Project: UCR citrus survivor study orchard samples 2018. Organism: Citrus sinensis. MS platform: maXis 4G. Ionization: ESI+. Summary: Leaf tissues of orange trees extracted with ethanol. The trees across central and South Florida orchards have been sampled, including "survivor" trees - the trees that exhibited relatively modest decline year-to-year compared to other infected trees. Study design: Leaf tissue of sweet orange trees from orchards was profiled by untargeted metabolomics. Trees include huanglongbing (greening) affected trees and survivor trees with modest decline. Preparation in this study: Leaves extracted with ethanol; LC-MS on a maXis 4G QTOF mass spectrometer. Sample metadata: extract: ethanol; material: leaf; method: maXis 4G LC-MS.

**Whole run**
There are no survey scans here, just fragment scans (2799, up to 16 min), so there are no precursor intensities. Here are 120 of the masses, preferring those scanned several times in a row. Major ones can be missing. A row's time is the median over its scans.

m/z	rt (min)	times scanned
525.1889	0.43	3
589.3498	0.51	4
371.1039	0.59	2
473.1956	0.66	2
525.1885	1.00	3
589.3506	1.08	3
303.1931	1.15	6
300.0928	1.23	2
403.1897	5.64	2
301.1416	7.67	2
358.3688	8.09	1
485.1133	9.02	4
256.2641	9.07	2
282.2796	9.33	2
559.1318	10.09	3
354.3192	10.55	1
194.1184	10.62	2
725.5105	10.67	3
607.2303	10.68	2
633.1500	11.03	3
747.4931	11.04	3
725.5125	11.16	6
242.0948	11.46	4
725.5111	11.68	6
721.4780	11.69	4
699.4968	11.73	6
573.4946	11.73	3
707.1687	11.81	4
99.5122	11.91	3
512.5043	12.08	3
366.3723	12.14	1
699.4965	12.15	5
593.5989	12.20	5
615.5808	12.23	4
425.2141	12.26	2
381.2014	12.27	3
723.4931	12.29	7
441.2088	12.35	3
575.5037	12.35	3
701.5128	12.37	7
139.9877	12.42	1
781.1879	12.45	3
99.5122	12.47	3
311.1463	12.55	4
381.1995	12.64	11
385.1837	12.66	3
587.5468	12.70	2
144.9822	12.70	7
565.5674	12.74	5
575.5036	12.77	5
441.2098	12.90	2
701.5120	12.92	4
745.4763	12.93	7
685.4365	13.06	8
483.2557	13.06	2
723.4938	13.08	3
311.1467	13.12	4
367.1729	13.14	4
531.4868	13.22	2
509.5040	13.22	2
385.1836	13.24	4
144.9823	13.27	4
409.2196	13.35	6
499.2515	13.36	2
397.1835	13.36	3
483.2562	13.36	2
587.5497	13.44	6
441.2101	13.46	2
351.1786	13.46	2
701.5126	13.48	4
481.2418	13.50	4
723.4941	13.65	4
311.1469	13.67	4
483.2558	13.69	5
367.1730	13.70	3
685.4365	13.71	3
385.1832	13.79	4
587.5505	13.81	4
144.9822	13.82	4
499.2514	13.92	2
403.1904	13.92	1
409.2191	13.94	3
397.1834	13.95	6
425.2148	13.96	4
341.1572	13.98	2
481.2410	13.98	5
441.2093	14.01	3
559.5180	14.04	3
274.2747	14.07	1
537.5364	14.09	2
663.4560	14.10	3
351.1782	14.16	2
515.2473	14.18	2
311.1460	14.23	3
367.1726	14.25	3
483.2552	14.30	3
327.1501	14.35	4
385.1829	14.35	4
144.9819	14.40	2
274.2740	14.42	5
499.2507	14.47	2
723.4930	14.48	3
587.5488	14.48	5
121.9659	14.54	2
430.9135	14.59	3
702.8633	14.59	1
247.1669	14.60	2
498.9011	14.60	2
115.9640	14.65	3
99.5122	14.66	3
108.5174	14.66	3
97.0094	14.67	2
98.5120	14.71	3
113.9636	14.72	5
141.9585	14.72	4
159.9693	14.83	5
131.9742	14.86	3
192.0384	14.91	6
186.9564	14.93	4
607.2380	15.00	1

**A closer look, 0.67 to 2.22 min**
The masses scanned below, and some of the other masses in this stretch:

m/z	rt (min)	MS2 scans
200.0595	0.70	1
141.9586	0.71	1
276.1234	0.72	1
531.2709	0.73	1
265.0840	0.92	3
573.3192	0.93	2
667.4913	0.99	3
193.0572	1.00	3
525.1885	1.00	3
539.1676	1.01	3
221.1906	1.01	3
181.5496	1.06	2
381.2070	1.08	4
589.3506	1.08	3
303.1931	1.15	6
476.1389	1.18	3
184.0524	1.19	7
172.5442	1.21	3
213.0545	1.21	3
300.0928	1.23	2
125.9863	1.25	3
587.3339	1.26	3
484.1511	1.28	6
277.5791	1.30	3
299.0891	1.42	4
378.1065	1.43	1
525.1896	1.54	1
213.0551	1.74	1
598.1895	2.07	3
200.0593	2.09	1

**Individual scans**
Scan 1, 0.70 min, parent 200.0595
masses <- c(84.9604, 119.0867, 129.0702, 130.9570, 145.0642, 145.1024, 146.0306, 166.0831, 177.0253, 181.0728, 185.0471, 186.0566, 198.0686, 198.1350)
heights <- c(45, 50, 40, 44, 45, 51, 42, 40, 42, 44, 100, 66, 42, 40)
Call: No confident formula. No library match.

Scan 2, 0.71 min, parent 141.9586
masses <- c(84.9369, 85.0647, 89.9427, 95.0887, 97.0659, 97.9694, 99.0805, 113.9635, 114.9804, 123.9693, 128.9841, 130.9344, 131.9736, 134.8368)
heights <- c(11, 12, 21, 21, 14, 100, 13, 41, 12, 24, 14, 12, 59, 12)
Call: Likely inorganic or metal-containing ion. Confidence 0.65.

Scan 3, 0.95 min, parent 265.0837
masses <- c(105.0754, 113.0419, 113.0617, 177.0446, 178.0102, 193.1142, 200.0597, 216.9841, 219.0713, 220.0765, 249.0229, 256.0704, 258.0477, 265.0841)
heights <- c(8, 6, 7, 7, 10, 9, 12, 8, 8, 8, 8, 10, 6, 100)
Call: Ion formula C15H14NaO3+; adduct and structure open. This ion alone may not settle the call.

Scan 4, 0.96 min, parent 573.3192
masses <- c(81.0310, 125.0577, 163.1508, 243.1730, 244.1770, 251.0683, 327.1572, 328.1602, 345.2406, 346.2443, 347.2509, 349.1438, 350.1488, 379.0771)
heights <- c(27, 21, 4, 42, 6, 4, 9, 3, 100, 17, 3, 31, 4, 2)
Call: Ion formula probably C34H46NaO6+. Confidence 0.57.
Peak assignments: 81.0310 C3H6NaO+ | 125.0577 C5H10NaO2+ | 243.1730 C15H24NaO+ | 327.1572 C18H24NaO4+ | 345.2406 C20H34NaO3+ | 349.1438 C22H21O4+

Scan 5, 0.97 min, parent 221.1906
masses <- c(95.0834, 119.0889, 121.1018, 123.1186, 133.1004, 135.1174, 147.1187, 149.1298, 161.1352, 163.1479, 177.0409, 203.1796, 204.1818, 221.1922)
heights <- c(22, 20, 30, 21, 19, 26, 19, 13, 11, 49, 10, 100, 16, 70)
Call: Mass differences fit H2O to 203.1796. Candidate ion formulas, none certain: C15H25O+ 0.95. If C15H25O+: peaks explained: 203.1796 C15H23+, 163.1479 C12H19+, 135.1174 C10H15+, 133.1004 C10H13+, 121.1018 C9H13+. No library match.

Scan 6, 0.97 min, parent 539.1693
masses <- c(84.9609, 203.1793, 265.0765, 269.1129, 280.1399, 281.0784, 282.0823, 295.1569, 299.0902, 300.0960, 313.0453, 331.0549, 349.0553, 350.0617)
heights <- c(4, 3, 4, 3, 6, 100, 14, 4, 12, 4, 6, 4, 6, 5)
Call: Ion formula probably C30H28NaO8+. Confidence 0.82.
Peak assignments: 281.0784 C15H14NaO4+

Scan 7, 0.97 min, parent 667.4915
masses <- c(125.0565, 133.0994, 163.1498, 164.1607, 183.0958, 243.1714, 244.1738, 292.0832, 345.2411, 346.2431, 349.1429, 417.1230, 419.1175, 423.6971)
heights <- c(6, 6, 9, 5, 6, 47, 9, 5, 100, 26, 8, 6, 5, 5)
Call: Ion formula probably C40H68NaO6+. A better scan would help confirm this. Confidence 0.71.
Peak assignments: 125.0565 C5H10NaO2+ | 243.1714 C15H24NaO+

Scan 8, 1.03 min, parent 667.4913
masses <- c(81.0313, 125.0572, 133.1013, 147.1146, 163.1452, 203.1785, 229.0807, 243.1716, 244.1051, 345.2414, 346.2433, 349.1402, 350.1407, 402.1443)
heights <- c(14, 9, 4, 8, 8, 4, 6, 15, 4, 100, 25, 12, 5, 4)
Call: Ion formula probably C40H68NaO6+. Confidence 0.57.
Peak assignments: 81.0313 C3H6NaO+ | 125.0572 C5H10NaO2+ | 243.1716 C15H24NaO+

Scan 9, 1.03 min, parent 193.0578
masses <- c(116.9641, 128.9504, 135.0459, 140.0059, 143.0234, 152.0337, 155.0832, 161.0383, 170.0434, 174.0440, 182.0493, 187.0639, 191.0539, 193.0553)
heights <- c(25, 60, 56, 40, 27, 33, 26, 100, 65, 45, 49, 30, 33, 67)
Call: No confident formula. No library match.

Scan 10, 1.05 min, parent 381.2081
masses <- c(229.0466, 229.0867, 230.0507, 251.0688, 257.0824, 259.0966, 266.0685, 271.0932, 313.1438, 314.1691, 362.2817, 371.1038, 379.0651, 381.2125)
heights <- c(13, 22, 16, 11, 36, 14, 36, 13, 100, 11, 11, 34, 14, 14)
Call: Ion formula probably C24H29O4+. A better scan would help confirm this. Confidence 0.67.
Peak assignments: 229.0867 C14H13O3+ | 257.0824 C15H13O4+ | 259.0966 C15H15O4+ | 313.1438 C19H21O4+

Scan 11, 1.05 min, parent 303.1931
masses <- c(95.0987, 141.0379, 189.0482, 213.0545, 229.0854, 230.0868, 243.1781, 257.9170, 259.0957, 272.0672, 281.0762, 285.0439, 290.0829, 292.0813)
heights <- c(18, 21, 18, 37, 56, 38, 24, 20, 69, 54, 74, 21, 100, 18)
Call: No confident formula. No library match.

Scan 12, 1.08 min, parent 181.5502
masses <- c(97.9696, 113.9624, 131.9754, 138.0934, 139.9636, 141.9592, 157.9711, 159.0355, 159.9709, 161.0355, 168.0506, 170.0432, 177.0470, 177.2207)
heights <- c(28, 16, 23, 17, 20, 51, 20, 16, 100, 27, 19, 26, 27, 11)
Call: Likely inorganic or metal-containing ion. A better scan would help confirm this. Confidence 0.78.

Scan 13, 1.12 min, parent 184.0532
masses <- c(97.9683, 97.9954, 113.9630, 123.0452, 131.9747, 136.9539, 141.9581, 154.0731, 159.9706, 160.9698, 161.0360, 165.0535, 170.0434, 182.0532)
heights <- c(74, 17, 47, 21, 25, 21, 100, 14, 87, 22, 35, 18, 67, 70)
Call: No confident formula. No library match.

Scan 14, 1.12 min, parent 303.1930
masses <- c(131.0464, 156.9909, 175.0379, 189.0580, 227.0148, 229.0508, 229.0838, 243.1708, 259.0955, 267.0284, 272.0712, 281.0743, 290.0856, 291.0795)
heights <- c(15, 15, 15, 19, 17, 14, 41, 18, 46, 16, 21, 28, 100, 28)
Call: Mass differences fit C2H4O2 to 243.1708. No confident formula. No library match.

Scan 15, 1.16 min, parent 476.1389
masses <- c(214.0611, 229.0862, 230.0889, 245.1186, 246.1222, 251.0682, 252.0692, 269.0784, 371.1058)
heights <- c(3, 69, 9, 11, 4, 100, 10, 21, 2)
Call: No confident formula. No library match.

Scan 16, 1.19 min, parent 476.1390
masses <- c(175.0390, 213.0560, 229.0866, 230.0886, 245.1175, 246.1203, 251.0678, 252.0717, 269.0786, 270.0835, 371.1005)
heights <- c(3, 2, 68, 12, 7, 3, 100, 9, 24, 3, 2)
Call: No confident formula. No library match.

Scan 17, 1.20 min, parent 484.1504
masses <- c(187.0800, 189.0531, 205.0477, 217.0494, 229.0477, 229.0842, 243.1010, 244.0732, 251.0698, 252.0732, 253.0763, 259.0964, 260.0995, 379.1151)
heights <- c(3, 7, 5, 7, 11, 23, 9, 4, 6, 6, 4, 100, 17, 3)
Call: Candidate ion formulas, none certain: C27H22N3O6+ 0.09. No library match.

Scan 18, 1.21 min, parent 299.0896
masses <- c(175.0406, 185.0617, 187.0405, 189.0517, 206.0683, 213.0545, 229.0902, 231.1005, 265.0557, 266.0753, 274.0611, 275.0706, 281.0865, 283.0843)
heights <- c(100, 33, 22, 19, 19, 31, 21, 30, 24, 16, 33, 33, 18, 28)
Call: Ion formula probably C15H16NaO5+. A better scan would help confirm this. Some main peaks are unassigned, so the spectrum may be mixed.

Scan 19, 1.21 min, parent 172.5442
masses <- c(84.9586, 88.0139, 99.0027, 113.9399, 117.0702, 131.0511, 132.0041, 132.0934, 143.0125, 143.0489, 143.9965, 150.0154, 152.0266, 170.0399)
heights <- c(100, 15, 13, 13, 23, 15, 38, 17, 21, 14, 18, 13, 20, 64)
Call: No confident formula. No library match.

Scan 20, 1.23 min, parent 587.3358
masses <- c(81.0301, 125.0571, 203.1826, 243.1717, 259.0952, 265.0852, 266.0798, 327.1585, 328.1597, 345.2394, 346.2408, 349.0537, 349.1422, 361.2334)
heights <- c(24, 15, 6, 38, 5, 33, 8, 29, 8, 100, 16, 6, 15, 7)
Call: C35H48NaO6+; most likely C35H48O6 as [M+Na]+. No structure assigned. Confidence 0.83.
Peak assignments: 125.0571 C5H10NaO2+ | 243.1717 C15H24NaO+ | 259.0952 C13H16NaO4+ | 265.0852 C17H13O3+ | 345.2394 C20H34NaO3+ | 361.2334 C20H34NaO4+

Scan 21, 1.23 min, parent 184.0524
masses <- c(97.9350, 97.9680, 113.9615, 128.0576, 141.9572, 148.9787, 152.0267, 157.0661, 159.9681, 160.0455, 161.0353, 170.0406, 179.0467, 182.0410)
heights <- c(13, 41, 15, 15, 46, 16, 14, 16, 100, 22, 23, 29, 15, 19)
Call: Mass differences fit CH4O to 152.0267. No confident formula. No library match.

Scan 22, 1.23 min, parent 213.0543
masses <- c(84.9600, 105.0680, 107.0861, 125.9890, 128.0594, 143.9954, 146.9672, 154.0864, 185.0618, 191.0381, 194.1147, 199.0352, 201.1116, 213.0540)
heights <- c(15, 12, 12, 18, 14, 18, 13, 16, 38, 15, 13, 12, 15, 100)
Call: Ion formula probably C13H9O3+. Some main peaks are unassigned, so the spectrum may be mixed.

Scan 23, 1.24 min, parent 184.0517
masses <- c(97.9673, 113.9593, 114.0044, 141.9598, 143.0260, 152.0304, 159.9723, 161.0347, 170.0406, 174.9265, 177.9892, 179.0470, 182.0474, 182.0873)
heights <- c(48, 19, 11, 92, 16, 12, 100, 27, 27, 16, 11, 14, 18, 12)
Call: No confident formula. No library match.

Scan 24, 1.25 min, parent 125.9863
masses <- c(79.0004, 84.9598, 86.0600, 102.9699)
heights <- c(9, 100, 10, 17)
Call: Likely inorganic or metal-containing ion. Confidence 0.65.

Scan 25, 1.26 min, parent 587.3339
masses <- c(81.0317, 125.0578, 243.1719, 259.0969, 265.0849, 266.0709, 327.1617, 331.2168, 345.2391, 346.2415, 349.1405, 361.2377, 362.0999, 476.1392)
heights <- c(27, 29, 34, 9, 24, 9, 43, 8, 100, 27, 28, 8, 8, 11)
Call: C35H48NaO6+; most likely C35H48O6 as [M+Na]+. No structure assigned. Confidence 0.85.
Peak assignments: 81.0317 C3H6NaO+ | 125.0578 C5H10NaO2+ | 243.1719 C15H24NaO+ | 259.0969 C15H15O4+ | 345.2391 C20H34NaO3+ | 349.1405 C20H22NaO4+ | 361.2377 C22H33O4+

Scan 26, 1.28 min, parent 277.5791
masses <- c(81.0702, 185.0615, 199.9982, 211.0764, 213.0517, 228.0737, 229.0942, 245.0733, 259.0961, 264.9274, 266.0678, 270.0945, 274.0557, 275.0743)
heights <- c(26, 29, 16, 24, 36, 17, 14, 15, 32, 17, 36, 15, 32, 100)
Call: No confident formula. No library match.

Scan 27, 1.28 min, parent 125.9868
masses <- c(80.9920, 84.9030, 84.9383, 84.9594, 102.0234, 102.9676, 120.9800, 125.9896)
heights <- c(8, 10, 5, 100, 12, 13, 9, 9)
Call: Probably not a sample metabolite as such: calcium adduct ion, CaC3H4NO2+. Confidence 0.65.

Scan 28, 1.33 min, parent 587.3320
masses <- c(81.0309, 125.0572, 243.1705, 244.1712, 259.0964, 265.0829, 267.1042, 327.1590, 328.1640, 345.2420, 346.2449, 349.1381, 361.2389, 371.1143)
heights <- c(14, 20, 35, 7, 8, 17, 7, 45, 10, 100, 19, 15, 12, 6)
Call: Ion formula probably C35H48NaO6+. Confidence 0.73.
Peak assignments: 81.0309 C3H6NaO+ | 125.0572 C5H10NaO2+ | 259.0964 C15H15O4+ | 265.0829 C15H14NaO3+ | 327.1590 C20H23O4+ | 361.2389 C22H33O4+

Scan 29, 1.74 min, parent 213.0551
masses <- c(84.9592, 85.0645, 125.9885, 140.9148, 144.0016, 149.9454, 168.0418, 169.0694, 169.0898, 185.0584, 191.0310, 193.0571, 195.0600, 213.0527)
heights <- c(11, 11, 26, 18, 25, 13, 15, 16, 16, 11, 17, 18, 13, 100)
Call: No confident formula. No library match.

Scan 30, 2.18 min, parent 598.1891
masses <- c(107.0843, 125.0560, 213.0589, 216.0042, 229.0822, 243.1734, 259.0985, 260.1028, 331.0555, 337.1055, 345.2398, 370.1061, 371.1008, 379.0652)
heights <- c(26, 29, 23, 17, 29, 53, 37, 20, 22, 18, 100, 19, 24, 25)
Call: Candidate ion formulas, none certain: C25H32N3O14+ 0.18. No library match.

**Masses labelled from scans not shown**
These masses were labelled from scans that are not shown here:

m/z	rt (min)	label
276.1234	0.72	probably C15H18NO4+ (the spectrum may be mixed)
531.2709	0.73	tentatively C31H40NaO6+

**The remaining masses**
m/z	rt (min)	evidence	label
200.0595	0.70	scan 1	unassigned
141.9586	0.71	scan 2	probably an inorganic or metal-containing ion
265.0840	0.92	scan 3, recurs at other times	probably C15H14NaO3+ (perhaps background, or a peak's tail)
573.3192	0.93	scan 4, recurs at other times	tentatively C34H46NaO6+ (perhaps background, or a peak's tail)
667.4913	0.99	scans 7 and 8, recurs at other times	tentatively C40H68NaO6+ (perhaps background, or a peak's tail)
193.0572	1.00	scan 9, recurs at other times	unassigned (perhaps background, or a peak's tail)
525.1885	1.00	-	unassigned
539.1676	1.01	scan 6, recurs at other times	tentatively C30H28NaO8+ (perhaps background, or a peak's tail)
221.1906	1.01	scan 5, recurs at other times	unassigned (perhaps background, or a peak's tail)
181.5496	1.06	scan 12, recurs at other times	probably an inorganic or metal-containing ion (perhaps background, or a peak's tail)
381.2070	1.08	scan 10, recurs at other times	tentatively C24H29O4+ (perhaps background, or a peak's tail)
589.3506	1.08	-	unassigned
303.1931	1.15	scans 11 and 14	unassigned
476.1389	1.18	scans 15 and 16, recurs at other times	unassigned (perhaps background, or a peak's tail)
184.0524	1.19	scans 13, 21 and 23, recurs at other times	unassigned (perhaps background, or a peak's tail)
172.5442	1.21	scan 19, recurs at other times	unassigned (perhaps background, or a peak's tail)
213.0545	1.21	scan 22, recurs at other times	tentatively C13H9O3+ (the spectrum may be mixed) (perhaps background, or a peak's tail)
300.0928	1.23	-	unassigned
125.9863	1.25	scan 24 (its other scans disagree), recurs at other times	probably an inorganic or metal-containing ion (perhaps background, or a peak's tail)
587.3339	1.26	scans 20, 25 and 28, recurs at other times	probably C35H48O6 [M+Na]+ (perhaps background, or a peak's tail)
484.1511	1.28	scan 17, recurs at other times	unassigned (perhaps background, or a peak's tail)
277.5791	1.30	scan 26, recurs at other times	unassigned (perhaps background, or a peak's tail)
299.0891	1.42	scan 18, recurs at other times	tentatively C15H16NaO5+ (the spectrum may be mixed) (perhaps background, or a peak's tail)
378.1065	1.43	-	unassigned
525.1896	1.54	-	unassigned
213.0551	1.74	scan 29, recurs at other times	unassigned (perhaps background, or a peak's tail)
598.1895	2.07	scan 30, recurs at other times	unassigned (perhaps background, or a peak's tail)
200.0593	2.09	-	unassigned